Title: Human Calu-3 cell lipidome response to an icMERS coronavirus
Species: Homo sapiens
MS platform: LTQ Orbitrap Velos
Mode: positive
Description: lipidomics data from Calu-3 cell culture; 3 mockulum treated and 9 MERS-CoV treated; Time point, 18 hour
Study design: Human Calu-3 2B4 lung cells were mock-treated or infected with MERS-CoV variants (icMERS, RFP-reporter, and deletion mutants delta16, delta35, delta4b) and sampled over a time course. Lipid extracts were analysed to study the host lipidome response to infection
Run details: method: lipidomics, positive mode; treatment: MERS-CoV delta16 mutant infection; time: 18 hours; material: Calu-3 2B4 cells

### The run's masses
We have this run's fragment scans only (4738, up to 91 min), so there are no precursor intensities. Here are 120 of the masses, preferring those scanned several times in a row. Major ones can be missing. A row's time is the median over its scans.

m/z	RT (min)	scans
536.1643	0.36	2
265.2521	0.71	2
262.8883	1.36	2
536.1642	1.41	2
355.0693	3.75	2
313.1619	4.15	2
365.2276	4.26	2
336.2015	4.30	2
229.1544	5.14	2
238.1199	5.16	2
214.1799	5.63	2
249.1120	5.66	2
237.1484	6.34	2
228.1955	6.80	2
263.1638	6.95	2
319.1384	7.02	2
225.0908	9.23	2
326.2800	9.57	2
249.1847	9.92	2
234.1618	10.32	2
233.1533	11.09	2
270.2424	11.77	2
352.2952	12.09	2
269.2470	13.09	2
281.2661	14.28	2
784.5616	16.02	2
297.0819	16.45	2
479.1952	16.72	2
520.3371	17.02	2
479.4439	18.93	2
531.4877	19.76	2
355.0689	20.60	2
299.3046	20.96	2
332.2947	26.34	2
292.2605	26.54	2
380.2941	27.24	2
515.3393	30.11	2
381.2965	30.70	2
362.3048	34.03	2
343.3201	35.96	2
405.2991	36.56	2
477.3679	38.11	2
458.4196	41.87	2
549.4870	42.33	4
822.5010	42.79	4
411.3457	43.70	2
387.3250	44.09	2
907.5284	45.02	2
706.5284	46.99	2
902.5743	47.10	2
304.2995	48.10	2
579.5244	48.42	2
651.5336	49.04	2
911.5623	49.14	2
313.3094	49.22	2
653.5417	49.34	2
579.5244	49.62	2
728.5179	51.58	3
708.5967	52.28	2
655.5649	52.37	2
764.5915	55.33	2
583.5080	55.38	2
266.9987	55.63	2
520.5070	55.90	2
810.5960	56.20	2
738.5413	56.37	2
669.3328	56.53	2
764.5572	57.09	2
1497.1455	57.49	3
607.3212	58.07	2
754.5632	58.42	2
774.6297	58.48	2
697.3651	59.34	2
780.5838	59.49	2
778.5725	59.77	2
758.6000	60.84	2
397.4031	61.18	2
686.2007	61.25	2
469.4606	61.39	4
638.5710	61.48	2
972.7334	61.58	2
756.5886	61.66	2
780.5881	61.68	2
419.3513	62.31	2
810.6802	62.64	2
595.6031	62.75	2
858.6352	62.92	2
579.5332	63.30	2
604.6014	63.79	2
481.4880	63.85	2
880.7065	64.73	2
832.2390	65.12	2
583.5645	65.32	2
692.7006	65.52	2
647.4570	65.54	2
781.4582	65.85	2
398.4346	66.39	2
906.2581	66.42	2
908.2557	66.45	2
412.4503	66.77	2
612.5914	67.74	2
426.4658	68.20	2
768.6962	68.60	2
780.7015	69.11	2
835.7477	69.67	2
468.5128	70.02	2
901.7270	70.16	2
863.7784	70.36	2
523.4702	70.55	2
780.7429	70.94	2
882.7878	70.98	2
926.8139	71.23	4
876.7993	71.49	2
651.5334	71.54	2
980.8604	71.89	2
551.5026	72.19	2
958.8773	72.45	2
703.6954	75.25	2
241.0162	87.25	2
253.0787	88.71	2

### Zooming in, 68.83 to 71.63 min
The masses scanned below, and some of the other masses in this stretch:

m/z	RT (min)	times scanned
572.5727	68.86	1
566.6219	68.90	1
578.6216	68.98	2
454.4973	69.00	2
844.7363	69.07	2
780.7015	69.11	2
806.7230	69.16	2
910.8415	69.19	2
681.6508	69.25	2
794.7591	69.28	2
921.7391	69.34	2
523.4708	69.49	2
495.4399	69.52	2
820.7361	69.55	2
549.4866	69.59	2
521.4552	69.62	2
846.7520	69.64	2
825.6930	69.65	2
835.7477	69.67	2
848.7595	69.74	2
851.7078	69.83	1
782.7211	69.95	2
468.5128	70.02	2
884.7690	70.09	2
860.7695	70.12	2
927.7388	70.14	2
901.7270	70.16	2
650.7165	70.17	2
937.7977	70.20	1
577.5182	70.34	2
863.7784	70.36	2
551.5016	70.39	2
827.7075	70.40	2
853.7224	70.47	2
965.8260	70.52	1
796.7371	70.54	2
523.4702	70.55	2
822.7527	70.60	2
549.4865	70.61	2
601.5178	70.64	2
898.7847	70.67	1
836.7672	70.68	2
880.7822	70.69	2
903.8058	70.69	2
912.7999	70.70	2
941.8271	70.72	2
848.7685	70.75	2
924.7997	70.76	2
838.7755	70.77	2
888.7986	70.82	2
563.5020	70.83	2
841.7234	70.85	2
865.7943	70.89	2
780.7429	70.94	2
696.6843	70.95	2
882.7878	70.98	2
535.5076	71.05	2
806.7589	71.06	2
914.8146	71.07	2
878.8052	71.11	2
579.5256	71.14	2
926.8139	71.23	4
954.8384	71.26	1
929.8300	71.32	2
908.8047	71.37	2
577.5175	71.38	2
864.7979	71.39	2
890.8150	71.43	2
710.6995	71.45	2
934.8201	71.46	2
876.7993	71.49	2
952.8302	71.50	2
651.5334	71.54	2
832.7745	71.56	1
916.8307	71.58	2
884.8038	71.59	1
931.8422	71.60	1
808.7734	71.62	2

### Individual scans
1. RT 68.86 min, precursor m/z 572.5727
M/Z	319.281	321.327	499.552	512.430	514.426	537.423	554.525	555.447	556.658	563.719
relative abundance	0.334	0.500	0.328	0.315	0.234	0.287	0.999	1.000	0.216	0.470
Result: Composition C37H75NNaO+; not identified further. This ion alone may not settle the call.

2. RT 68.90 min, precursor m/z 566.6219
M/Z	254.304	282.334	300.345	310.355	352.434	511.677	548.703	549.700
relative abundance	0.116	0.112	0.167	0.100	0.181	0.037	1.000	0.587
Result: Ion formula probably C38H80NO+. This scan alone may not settle the call.

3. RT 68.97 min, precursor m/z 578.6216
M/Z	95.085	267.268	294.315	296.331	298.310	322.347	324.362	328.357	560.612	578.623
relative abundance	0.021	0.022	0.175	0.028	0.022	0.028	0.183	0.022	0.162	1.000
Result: Ion C39H80NO+, likely [M+H]+ of C39H79NO; structure open. Confidence 0.83.
Assigned peaks: 578.623: C39H80NO+ precursor | 560.612: C39H78N+ (H2O lost) | 328.357: C21H46NO+ | 324.362: C22H46N+ | 322.347: C22H44N+ | 298.310: C19H40NO+ | 296.331: C20H42N+ | 294.315: C20H40N+ | 267.268: C18H35O+ | 95.085: C7H11+

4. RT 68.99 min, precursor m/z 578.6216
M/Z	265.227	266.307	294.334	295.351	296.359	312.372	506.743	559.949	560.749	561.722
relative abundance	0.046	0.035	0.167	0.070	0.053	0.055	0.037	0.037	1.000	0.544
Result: Composition C39H80NO+; not identified further. This scan alone may not settle the call.

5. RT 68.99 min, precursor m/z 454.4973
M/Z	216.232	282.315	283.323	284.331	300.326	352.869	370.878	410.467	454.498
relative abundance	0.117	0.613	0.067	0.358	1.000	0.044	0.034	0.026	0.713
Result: Ion C30H64NO+, likely [M]+ of C30H64NO; structure open. Confidence 0.78.
Assigned peaks: 454.498: C30H64NO+ precursor | 300.326: C19H42NO+ | 284.331: C19H42N+ | 282.315: C19H40N+ | 216.232: C13H30NO+

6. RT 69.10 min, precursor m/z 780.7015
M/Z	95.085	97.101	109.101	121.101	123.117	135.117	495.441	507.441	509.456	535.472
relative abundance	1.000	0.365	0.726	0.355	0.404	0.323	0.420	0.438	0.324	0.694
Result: Ion C48H94NO6+, likely [M+NH4]+ of C48H90O6; structure open. Confidence 0.98. Likely class: Glycerolipids.
Assigned peaks: 535.472: C34H63O4+ | 509.456: C32H61O4+ | 507.441: C32H59O4+ | 495.441: C31H59O4+ | 135.117: C10H15+ | 123.117: C9H15+ | 121.101: C9H13+ | 109.101: C8H13+ | 97.101: C7H13+ | 95.085: C7H11+

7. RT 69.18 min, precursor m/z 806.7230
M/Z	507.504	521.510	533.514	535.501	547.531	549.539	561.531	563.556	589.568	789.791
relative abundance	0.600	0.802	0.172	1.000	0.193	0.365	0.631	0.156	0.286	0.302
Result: Composition C50H96NO6+; not identified further. This scan alone may not settle the call.

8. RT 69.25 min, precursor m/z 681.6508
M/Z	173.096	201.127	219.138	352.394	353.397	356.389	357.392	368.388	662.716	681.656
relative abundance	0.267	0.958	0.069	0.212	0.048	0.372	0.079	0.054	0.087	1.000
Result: Candidate ion formulas, none certain: C42H85N2O4+ 0.24. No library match.

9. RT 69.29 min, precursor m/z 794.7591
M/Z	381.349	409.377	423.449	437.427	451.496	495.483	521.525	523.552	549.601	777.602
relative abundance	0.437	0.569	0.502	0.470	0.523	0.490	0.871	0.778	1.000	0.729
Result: Ion formula probably C50H100NO5+.

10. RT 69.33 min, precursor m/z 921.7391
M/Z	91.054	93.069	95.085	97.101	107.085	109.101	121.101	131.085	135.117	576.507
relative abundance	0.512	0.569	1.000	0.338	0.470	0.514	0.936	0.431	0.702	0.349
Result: Small ions: 135.117 C10H15+, 131.085 C10H11+, 121.101 C9H13+, 109.101 C8H13+, 107.085 C8H11+, 97.101 C7H13+, 95.085 C7H11+, 93.069 C7H9+, 91.054 C7H7+. No formula scored well. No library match.

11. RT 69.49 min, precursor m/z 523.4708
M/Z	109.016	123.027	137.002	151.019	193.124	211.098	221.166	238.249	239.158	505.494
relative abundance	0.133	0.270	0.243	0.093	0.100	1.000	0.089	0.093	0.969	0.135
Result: Composition C33H63O4+; not identified further. This scan alone may not settle the call.

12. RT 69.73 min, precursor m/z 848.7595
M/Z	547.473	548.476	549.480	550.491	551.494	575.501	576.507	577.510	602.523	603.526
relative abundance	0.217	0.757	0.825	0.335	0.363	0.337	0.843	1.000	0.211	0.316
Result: Ion formula probably C53H100NO6+. The selected precursor is its M+2 isotope peak.

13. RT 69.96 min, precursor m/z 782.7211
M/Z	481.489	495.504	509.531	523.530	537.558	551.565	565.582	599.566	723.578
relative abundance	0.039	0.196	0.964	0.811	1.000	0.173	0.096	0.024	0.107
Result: Ion formula probably C48H96NO6+. Confidence 0.79.
Assigned peaks: 537.558: C36H73O2+

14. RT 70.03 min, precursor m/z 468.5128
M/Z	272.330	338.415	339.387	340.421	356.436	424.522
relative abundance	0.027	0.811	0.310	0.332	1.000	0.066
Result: Composition C31H66NO+; not identified further. This scan alone may not settle the call.

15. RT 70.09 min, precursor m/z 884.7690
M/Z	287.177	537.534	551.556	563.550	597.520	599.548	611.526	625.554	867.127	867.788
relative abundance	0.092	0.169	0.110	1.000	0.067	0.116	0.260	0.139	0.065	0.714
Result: Ion formula probably C56H102NO6+.

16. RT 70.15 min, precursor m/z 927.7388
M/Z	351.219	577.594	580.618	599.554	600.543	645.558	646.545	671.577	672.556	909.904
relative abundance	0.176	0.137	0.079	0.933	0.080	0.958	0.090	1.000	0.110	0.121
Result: Ion formula probably C59H100NaO6+.
Assigned peaks: 671.577: C47H75O2+ | 577.594: C39H77O2+

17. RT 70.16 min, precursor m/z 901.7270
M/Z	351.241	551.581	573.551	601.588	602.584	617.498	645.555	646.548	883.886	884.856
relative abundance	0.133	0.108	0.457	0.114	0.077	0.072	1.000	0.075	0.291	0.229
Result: Ion formula probably C57H98NaO6+. This scan alone may not settle the call.

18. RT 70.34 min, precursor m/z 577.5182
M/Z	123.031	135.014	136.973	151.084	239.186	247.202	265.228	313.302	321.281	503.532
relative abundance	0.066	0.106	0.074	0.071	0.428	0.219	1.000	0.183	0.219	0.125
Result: Composition C37H69O4+; not identified further. This scan alone may not settle the call. Some main peaks are unassigned, so the spectrum may be mixed.

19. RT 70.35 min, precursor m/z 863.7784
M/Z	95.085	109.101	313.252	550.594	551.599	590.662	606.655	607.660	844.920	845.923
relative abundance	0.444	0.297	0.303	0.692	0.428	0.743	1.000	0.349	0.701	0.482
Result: Small ions: 109.101 C8H13+, 95.085 C7H11+. No formula scored well. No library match.

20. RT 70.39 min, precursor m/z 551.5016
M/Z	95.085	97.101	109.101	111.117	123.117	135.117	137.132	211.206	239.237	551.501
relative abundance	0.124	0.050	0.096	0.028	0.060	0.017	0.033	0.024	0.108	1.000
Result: Composition C35H67O4+; not identified further. Confidence 1.00. Likely class: Glycerolipids.
Assigned peaks: 551.501: C35H67O4+ precursor | 239.237: C16H31O+ | 211.206: C14H27O+ | 137.132: C10H17+ | 135.117: C10H15+ | 123.117: C9H15+ | 111.117: C8H15+ | 109.101: C8H13+ | 97.101: C7H13+ | 95.085: C7H11+

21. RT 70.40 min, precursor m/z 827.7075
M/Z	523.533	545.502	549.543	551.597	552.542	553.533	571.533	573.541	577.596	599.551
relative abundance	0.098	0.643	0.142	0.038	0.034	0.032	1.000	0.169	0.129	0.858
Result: Composition C51H96NaO6+; not identified further. This scan alone may not settle the call.

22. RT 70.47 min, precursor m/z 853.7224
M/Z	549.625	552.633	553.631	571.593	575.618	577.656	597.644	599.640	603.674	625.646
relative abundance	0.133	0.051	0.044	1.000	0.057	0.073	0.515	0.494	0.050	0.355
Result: Composition C53H98NaO6+; not identified further. This scan alone may not settle the call.

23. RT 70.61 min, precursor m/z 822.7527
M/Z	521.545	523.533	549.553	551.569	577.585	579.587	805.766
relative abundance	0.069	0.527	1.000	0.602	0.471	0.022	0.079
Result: Ion formula probably C51H100NO6+. This scan alone may not settle the call.

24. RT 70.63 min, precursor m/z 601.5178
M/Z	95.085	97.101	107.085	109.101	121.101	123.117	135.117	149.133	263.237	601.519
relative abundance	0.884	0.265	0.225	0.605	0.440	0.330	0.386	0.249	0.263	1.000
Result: Ion formula probably C39H69O4+. Confidence 0.85.
Assigned peaks: 601.519: C39H69O4+ precursor | 263.237: C18H31O+ | 149.133: C11H17+ | 135.117: C10H15+ | 123.117: C9H15+ | 121.101: C9H13+ | 109.101: C8H13+ | 107.085: C8H11+ | 97.101: C7H13+ | 95.085: C7H11+

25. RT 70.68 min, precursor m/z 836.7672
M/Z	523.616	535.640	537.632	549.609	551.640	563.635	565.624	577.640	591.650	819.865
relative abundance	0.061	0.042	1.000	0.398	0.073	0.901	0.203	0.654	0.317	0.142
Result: Composition C52H102NO6+; not identified further. This scan alone may not settle the call.

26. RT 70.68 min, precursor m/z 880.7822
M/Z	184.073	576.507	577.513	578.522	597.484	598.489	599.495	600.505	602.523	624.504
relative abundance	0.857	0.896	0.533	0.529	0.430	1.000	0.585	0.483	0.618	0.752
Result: No formula scored well. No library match.

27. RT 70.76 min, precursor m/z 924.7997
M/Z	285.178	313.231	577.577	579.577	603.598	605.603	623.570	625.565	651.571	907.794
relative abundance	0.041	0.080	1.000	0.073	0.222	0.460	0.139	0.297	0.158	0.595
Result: Composition C59H106NO6+; not identified further. Confidence 0.96. Likely class: Glycerolipids.
Assigned peaks: 651.571: C44H75O3+ | 605.603: C44H77+

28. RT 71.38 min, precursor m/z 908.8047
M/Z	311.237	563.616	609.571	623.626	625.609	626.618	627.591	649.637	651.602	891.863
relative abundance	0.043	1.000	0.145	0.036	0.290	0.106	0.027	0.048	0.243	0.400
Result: Ion formula probably C59H106NO5+. This ion alone may not settle the call.

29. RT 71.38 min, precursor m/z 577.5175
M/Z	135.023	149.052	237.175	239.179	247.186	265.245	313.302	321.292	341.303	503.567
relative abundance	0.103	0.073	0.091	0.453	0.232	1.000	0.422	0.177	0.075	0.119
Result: Composition C37H69O4+; not identified further. This scan alone may not settle the call. Some main peaks are unassigned, so the spectrum may be mixed.

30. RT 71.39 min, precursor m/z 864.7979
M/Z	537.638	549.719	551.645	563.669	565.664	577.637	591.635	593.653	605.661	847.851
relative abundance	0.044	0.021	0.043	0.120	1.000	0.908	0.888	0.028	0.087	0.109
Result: Ion formula probably C54H106NO6+. This scan alone may not settle the call.

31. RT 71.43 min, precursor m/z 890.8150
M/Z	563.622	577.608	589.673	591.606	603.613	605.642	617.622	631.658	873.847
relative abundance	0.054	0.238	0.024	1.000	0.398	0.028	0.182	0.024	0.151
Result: Ion C56H108NO6+, likely [M+NH4]+ of C56H104O6; structure open. Confidence 0.76.
Assigned peaks: 617.622: C42H81O2+ | 591.606: C40H79O2+

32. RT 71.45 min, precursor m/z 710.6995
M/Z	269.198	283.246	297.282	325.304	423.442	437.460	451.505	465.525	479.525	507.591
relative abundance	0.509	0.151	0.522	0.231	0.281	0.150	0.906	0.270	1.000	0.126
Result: Ion formula probably C45H92NO4+. This scan alone may not settle the call.

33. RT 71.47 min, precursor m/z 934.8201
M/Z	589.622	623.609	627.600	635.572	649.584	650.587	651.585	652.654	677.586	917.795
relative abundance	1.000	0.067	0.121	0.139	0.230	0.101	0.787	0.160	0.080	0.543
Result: Ion formula probably C61H108NO5+. This scan alone may not settle the call.

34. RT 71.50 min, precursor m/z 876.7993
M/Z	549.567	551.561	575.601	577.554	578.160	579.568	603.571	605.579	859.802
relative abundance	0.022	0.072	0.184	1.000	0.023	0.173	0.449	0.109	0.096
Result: Ion formula probably C55H106NO6+. Confidence 0.50.
Assigned peaks: 603.571: C40H75O3+ | 579.568: C38H75O3+ | 577.554: C38H73O3+

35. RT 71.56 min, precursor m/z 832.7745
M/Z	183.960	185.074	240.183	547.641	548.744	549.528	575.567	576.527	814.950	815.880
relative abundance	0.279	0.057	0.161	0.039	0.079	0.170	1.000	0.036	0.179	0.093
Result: Ion formula probably C53H102NO5+. This scan alone may not settle the call.

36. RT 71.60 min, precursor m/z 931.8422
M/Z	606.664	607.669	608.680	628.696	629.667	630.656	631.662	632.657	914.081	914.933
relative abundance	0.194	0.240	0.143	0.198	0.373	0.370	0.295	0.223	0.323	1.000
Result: Ion formula probably C58H111N2O6+. This ion alone may not settle the call.

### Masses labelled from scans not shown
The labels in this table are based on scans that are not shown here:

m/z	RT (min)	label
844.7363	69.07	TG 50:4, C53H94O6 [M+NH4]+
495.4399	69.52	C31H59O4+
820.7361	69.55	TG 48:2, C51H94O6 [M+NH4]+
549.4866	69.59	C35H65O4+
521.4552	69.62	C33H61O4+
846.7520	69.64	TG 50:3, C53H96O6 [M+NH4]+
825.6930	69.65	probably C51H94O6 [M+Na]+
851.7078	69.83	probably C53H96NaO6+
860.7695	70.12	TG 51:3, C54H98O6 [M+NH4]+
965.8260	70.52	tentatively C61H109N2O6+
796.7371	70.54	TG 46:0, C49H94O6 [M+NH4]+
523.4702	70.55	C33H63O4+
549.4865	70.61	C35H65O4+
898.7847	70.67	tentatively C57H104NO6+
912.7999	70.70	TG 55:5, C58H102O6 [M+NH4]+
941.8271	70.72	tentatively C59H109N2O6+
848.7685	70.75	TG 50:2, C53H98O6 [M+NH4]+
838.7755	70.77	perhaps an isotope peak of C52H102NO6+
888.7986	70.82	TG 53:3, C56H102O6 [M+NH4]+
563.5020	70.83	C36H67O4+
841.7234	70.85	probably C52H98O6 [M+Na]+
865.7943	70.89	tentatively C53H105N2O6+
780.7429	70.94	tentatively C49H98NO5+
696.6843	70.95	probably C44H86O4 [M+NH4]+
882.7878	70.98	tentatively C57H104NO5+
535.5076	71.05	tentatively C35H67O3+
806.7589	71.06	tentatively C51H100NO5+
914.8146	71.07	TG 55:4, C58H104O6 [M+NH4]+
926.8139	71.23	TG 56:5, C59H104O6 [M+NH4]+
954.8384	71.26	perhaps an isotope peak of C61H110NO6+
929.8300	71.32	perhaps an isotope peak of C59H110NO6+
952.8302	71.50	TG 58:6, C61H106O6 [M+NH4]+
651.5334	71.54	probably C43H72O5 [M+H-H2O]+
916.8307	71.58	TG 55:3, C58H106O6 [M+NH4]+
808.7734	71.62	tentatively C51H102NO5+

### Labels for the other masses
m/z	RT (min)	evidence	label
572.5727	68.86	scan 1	probably C37H75NNaO+
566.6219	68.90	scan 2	tentatively C38H80NO+
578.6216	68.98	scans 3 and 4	probably C39H79NO [M+H]+
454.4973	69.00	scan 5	probably C30H64NO [M]+
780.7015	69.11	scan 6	probably C48H90O6 [M+NH4]+
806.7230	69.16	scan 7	probably C50H96NO6+
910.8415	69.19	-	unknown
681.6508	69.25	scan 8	unknown
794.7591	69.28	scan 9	tentatively C50H100NO5+
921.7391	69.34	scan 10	unknown
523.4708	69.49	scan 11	probably C33H63O4+
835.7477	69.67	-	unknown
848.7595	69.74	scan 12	perhaps an isotope peak of C53H100NO6+
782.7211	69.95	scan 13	tentatively C48H96NO6+
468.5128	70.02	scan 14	probably C31H66NO+
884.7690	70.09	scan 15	tentatively C56H102NO6+
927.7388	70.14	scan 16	tentatively C59H100NaO6+
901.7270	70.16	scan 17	tentatively C57H98NaO6+
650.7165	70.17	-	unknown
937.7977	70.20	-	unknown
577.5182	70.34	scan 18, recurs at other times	probably C37H69O4+ (the spectrum may be mixed) (perhaps background, or a peak's tail)
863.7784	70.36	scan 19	unknown
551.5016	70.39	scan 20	C35H67O4+
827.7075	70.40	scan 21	probably C51H96NaO6+
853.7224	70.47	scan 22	probably C53H98NaO6+
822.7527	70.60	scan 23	tentatively C51H100NO6+
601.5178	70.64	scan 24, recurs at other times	tentatively C39H69O4+ (perhaps background, or a peak's tail)
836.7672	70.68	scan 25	probably C52H102NO6+
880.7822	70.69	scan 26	unknown
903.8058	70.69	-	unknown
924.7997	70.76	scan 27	C59H106NO6+
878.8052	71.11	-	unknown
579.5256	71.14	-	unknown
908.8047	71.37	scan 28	tentatively C59H106NO5+
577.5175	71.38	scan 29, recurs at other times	probably C37H69O4+ (the spectrum may be mixed) (perhaps background, or a peak's tail)
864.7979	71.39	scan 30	tentatively C54H106NO6+
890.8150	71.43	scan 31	probably C56H104O6 [M+NH4]+
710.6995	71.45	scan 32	tentatively C45H92NO4+
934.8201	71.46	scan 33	tentatively C61H108NO5+
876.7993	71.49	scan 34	tentatively C55H106NO6+
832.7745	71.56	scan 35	tentatively C53H102NO5+
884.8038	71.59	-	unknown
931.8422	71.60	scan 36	tentatively C58H111N2O6+